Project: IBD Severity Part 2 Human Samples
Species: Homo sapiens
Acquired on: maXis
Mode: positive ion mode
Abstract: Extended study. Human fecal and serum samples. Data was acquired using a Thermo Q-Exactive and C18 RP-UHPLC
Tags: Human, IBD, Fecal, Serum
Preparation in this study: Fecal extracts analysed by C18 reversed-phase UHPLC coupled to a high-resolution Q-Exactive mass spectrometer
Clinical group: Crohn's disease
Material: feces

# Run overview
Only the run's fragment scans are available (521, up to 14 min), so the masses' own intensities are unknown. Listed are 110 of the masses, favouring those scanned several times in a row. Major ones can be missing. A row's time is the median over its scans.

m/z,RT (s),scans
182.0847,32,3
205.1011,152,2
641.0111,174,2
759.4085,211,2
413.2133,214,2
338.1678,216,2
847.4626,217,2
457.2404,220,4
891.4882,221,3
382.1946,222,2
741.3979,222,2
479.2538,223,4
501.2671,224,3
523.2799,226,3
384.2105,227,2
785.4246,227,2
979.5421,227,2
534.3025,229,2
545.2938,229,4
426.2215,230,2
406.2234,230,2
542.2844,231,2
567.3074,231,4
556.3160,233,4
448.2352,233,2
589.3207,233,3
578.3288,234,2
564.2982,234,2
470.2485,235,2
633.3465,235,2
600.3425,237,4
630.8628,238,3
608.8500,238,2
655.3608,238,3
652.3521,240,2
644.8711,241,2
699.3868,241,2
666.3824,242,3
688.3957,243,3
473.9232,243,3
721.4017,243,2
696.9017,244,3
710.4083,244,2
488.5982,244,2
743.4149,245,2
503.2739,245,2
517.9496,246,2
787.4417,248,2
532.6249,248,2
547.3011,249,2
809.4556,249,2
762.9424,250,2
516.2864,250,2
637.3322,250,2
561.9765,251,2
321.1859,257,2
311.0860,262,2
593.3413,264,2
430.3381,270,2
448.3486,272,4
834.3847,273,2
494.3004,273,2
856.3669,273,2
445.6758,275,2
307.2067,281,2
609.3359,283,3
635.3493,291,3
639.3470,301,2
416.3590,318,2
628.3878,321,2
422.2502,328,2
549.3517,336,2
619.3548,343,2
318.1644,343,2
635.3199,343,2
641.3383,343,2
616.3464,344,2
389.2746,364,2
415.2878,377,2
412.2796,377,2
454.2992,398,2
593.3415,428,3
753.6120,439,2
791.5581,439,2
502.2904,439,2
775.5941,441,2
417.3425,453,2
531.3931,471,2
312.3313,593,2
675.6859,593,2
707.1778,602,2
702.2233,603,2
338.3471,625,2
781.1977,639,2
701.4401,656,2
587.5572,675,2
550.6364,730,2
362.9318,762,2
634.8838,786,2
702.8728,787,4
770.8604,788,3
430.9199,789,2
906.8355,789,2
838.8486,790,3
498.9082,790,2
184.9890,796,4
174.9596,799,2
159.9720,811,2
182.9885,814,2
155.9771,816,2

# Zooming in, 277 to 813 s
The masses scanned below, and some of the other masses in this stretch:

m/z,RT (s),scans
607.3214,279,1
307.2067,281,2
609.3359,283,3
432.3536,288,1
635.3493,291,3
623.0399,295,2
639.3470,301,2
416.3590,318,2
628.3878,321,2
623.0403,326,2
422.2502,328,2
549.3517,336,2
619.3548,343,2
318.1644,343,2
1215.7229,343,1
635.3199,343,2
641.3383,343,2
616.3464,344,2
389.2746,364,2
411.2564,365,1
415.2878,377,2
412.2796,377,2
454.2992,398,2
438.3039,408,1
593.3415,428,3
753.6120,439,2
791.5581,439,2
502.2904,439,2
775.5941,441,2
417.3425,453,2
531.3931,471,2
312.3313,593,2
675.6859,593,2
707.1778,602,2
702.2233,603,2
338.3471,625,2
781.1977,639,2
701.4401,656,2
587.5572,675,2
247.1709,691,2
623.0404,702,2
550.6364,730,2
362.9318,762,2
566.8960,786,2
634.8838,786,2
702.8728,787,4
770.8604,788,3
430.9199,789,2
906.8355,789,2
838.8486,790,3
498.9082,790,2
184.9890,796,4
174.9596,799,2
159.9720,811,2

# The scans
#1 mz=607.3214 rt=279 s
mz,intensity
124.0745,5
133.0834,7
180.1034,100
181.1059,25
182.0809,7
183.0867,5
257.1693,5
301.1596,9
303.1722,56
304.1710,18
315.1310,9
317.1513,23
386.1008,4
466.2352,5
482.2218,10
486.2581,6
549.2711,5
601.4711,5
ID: C33H43N4O7+; most likely C33H42N4O7 as [M+H]+. No structure assigned.

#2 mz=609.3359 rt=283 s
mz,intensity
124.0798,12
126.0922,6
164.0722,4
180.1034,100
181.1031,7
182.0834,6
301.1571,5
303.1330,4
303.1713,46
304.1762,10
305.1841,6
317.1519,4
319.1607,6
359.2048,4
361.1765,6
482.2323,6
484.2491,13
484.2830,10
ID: Tentative composition C33H45N4O7+. A better scan would help confirm this.

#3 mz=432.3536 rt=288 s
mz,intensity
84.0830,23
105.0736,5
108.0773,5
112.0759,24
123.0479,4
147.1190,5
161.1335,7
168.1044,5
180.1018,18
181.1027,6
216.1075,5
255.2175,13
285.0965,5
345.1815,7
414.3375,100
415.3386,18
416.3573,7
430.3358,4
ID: C27H46NO3+; most likely C27H45NO3 as [M+H]+. No structure assigned. A better scan would help confirm this.
Chance of each structure for C27H45NO3 [M+H]+:
  CC1CNC2C(C)C3C(CC4C5CCC6CC(O)CCC6(C)C5CCC43C)OC2(O)C1 25%
  CC1CNC2(CC1O)OC1CC3C4CCC5CC(O)CCC5(C)C4CCC3(C)C1C2C 4%
  none of these 71%
Peaks:
  m/z 112.0759 C6H10NO+
  m/z 180.1018 C10H14NO2+
  m/z 414.3375 C27H44NO2+

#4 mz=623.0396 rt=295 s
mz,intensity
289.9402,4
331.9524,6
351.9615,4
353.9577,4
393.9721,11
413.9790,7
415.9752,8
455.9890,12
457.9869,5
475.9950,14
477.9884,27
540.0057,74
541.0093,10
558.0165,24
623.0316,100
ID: Reads as inorganic or metal-containing ion. A better scan would help confirm this.

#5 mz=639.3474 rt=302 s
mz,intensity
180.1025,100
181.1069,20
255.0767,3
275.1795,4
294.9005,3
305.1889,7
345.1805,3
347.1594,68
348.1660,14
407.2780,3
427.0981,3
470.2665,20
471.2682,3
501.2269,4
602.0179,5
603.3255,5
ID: C34H47N4O8+; most likely C34H46N4O8 as [M+H]+. No structure assigned. Class: Tetrapyrroles and derivatives.
Peaks:
  m/z 180.1025 C10H14NO2+
  m/z 275.1795 C21H23+
  m/z 305.1889 C22H25O+

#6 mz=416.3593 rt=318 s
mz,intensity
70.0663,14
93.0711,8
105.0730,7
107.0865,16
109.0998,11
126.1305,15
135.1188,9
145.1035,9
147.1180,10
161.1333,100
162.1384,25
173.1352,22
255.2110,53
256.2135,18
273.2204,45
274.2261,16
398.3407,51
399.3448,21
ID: [M+H]+ of C27H45NO2, probably Tomatidine, CC1CCC2(NC1)OC1CC3C4CCC5CC(O)CCC5(C)C4CCC3(C)C1C2C. Class: Steroids and steroid derivatives.
Chance of each structure for C27H45NO2 [M+H]+:
  Tomatidine, CC1CCC2(NC1)OC1CC3C4CCC5CC(O)CCC5(C)C4CCC3(C)C1C2C 86%
  none of these 14%
Peaks:
  m/z 70.0663 C4H8N+
  m/z 93.0711 C7H9+
  m/z 107.0865 C8H11+
  m/z 109.0998 C8H13+
  m/z 161.1333 C12H17+
  m/z 255.2110 C19H27+
  m/z 273.2204 C19H29O+
  m/z 398.3407 C27H44NO+

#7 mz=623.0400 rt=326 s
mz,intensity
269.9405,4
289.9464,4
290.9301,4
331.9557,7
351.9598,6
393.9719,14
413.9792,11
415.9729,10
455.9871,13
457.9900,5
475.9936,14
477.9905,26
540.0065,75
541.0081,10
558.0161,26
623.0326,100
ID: Reads as inorganic or metal-containing ion. A better scan would help confirm this.

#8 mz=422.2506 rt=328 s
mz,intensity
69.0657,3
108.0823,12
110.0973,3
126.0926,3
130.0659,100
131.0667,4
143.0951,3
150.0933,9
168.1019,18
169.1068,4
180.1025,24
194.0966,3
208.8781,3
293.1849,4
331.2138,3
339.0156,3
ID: C25H32N3O3+; most likely C25H31N3O3 as [M+H]+. No structure assigned.
Peaks:
  m/z 130.0659 C9H8N+
  m/z 168.1019 C9H14NO2+
  m/z 180.1025 C10H14NO2+

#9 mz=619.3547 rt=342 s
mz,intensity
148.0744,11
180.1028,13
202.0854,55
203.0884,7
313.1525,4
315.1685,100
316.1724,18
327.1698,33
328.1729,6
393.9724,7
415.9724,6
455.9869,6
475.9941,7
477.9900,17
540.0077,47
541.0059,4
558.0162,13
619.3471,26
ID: [M+Na]+ of C33H48N4O6, probably Stercobilinogen, CCC1C(=O)NC(Cc2[nH]c(Cc3[nH]c(CC4NC(=O)C(C)C4CC)c(C)c3CCC(=O)O)c(CCC(=O)O)c2C)C1C.
Chance of each structure for C33H48N4O6 [M+Na]+:
  Stercobilinogen, CCC1C(=O)NC(Cc2[nH]c(Cc3[nH]c(CC4NC(=O)C(C)C4CC)c(C)c3CCC(=O)O)c(CCC(=O)O)c2C)C1C 71%
  none of these 29%
Peaks:
  m/z 148.0744 C9H10NO+
  m/z 180.1028 C10H14NO2+
  m/z 202.0854 C12H12NO2+
  m/z 619.3471 C33H48N4NaO6+ (precursor)

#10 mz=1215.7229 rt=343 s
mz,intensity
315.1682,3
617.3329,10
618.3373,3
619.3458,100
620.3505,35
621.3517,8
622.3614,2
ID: Elutes with scan 9, and together they fit one molecule, C33H48N4O6, as [M+Na]+ there and [2M+Na]+ here. That would make the ion C66H96N8NaO12+.

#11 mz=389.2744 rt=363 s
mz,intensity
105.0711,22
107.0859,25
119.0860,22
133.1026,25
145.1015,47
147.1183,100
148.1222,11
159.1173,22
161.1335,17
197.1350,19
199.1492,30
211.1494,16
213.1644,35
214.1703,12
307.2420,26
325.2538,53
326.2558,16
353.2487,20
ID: The ion is C24H37O4+. Class: Steroids and steroid derivatives.
Peaks:
  m/z 105.0711 C8H9+
  m/z 107.0859 C8H11+
  m/z 119.0860 C9H11+
  m/z 145.1015 C11H13+
  m/z 159.1173 C12H15+
  m/z 161.1335 C12H17+
  m/z 199.1492 C15H19+
  m/z 211.1494 C16H19+
  m/z 213.1644 C16H21+
  m/z 307.2420 C23H31+
  m/z 325.2538 C23H33O+
  m/z 353.2487 C24H33O2+

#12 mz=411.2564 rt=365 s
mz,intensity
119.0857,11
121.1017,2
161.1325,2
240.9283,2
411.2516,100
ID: Tentatively 3,12-Diketocholanic acid, CC(CCC(=O)O)C1CCC2C3CCC4CC(=O)CCC4(C)C3CC(=O)C12C (C24H36O4, [M+Na]+). Class: Steroids and steroid derivatives. This ion alone may not settle the call.
Peaks:
  m/z 119.0857 C9H11+
  m/z 121.1017 C9H13+
  m/z 161.1325 C12H17+
  m/z 411.2516 C24H36NaO4+ (precursor)

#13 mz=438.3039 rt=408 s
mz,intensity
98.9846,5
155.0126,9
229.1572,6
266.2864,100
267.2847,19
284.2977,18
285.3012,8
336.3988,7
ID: The ion is C21H45NO6P+.

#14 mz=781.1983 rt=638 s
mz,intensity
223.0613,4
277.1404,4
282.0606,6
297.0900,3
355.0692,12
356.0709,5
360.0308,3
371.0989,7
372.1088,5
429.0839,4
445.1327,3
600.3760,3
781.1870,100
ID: Reads as siloxane background ion. A better scan would help confirm this.

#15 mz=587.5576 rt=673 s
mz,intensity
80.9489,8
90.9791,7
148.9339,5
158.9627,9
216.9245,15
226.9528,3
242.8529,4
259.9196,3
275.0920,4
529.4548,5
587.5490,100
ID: Reads as inorganic or metal-containing ion. A better scan would help confirm this.

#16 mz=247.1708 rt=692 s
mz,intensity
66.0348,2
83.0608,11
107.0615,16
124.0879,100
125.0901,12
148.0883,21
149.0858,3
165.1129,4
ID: Tentative composition C16H23O2+.

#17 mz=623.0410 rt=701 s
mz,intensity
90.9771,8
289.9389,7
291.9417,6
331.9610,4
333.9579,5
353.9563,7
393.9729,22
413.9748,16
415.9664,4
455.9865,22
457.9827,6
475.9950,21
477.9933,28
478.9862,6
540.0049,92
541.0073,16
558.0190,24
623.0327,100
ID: Reads as inorganic or metal-containing ion. A better scan would help confirm this.

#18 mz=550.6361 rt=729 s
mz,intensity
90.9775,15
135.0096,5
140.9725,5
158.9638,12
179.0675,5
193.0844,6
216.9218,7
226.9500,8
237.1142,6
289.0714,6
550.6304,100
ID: Reads as inorganic or metal-containing ion. A better scan would help confirm this.

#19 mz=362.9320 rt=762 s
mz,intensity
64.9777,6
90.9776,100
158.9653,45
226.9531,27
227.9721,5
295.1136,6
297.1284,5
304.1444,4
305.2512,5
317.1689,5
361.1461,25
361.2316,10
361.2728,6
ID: Reads as inorganic or metal-containing ion.

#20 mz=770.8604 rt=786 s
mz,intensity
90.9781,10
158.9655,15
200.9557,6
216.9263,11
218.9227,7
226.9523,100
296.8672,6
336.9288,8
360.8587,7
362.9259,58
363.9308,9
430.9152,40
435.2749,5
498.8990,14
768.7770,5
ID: Probably not a sample metabolite as such: salt cluster ion, C11H7O18F6Na10+. A better scan would help confirm this.

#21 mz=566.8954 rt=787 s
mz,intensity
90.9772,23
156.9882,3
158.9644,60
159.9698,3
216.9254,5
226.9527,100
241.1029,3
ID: Reads as inorganic or metal-containing ion.

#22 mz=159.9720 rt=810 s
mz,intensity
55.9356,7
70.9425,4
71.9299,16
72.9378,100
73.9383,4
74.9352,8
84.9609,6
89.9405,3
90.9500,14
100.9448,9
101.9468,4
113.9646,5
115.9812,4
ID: Reads as inorganic or metal-containing ion.

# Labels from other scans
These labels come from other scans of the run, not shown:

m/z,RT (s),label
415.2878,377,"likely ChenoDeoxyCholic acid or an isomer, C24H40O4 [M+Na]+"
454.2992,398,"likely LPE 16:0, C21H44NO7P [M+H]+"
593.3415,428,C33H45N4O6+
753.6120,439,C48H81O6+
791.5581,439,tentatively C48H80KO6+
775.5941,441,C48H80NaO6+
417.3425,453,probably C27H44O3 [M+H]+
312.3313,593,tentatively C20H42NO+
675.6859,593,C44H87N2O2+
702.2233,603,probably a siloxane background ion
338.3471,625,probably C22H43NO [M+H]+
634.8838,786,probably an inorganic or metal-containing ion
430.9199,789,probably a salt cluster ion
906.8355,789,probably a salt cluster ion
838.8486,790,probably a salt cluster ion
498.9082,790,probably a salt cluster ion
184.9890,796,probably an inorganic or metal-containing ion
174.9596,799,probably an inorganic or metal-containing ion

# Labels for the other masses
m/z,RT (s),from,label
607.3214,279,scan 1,probably C33H42N4O7 [M+H]+
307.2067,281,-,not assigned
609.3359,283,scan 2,tentatively C33H45N4O7+
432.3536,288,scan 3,probably C27H45NO3 [M+H]+
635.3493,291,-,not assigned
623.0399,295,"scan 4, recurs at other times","probably an inorganic or metal-containing ion (perhaps background, or a peak's tail)"
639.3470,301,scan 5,probably C34H46N4O8 [M+H]+
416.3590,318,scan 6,"likely Tomatidine, C27H45NO2 [M+H]+"
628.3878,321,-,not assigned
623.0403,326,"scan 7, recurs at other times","probably an inorganic or metal-containing ion (perhaps background, or a peak's tail)"
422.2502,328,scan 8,probably C25H31N3O3 [M+H]+
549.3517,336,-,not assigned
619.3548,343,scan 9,"likely Stercobilinogen, C33H48N4O6 [M+Na]+"
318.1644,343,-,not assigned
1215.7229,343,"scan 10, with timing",probably [2M+Na]+ of the molecule that gives 619.3548 (likely Stercobilinogen)
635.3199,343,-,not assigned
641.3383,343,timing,probably [M+2Na-H]+ of the molecule that gives 619.3548 (likely Stercobilinogen)
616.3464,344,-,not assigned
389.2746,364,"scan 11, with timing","probably [M+H]+ of the molecule that gives 411.2564 (tentatively 3,12-Diketocholanic acid)"
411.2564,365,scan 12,"tentatively 3,12-Diketocholanic acid, C24H36O4 [M+Na]+"
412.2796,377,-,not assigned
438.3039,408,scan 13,probably C21H45NO6P+
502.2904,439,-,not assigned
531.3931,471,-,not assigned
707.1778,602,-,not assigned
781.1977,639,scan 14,probably a siloxane background ion
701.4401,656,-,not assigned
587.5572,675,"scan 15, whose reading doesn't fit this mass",not assigned
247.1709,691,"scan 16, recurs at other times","tentatively C16H23O2+ (perhaps background, or a peak's tail)"
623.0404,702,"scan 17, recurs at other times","probably an inorganic or metal-containing ion (perhaps background, or a peak's tail)"
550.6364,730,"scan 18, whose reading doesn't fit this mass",not assigned
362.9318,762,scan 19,probably an inorganic or metal-containing ion
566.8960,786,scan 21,probably an inorganic or metal-containing ion
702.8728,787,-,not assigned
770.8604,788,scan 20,probably a salt cluster ion
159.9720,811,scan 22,probably an inorganic or metal-containing ion

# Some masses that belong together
- At 343 s, 3 masses probably come from one molecule, likely Stercobilinogen (C33H48N4O6): 619.3548 [M+Na]+, 641.3383 [M+2Na-H]+ and 1215.7229 [2M+Na]+.
- At 365 s, 2 masses probably come from one molecule, tentatively 3,12-Diketocholanic acid (C24H36O4): 411.2564 [M+Na]+ and 389.2746 [M+H]+.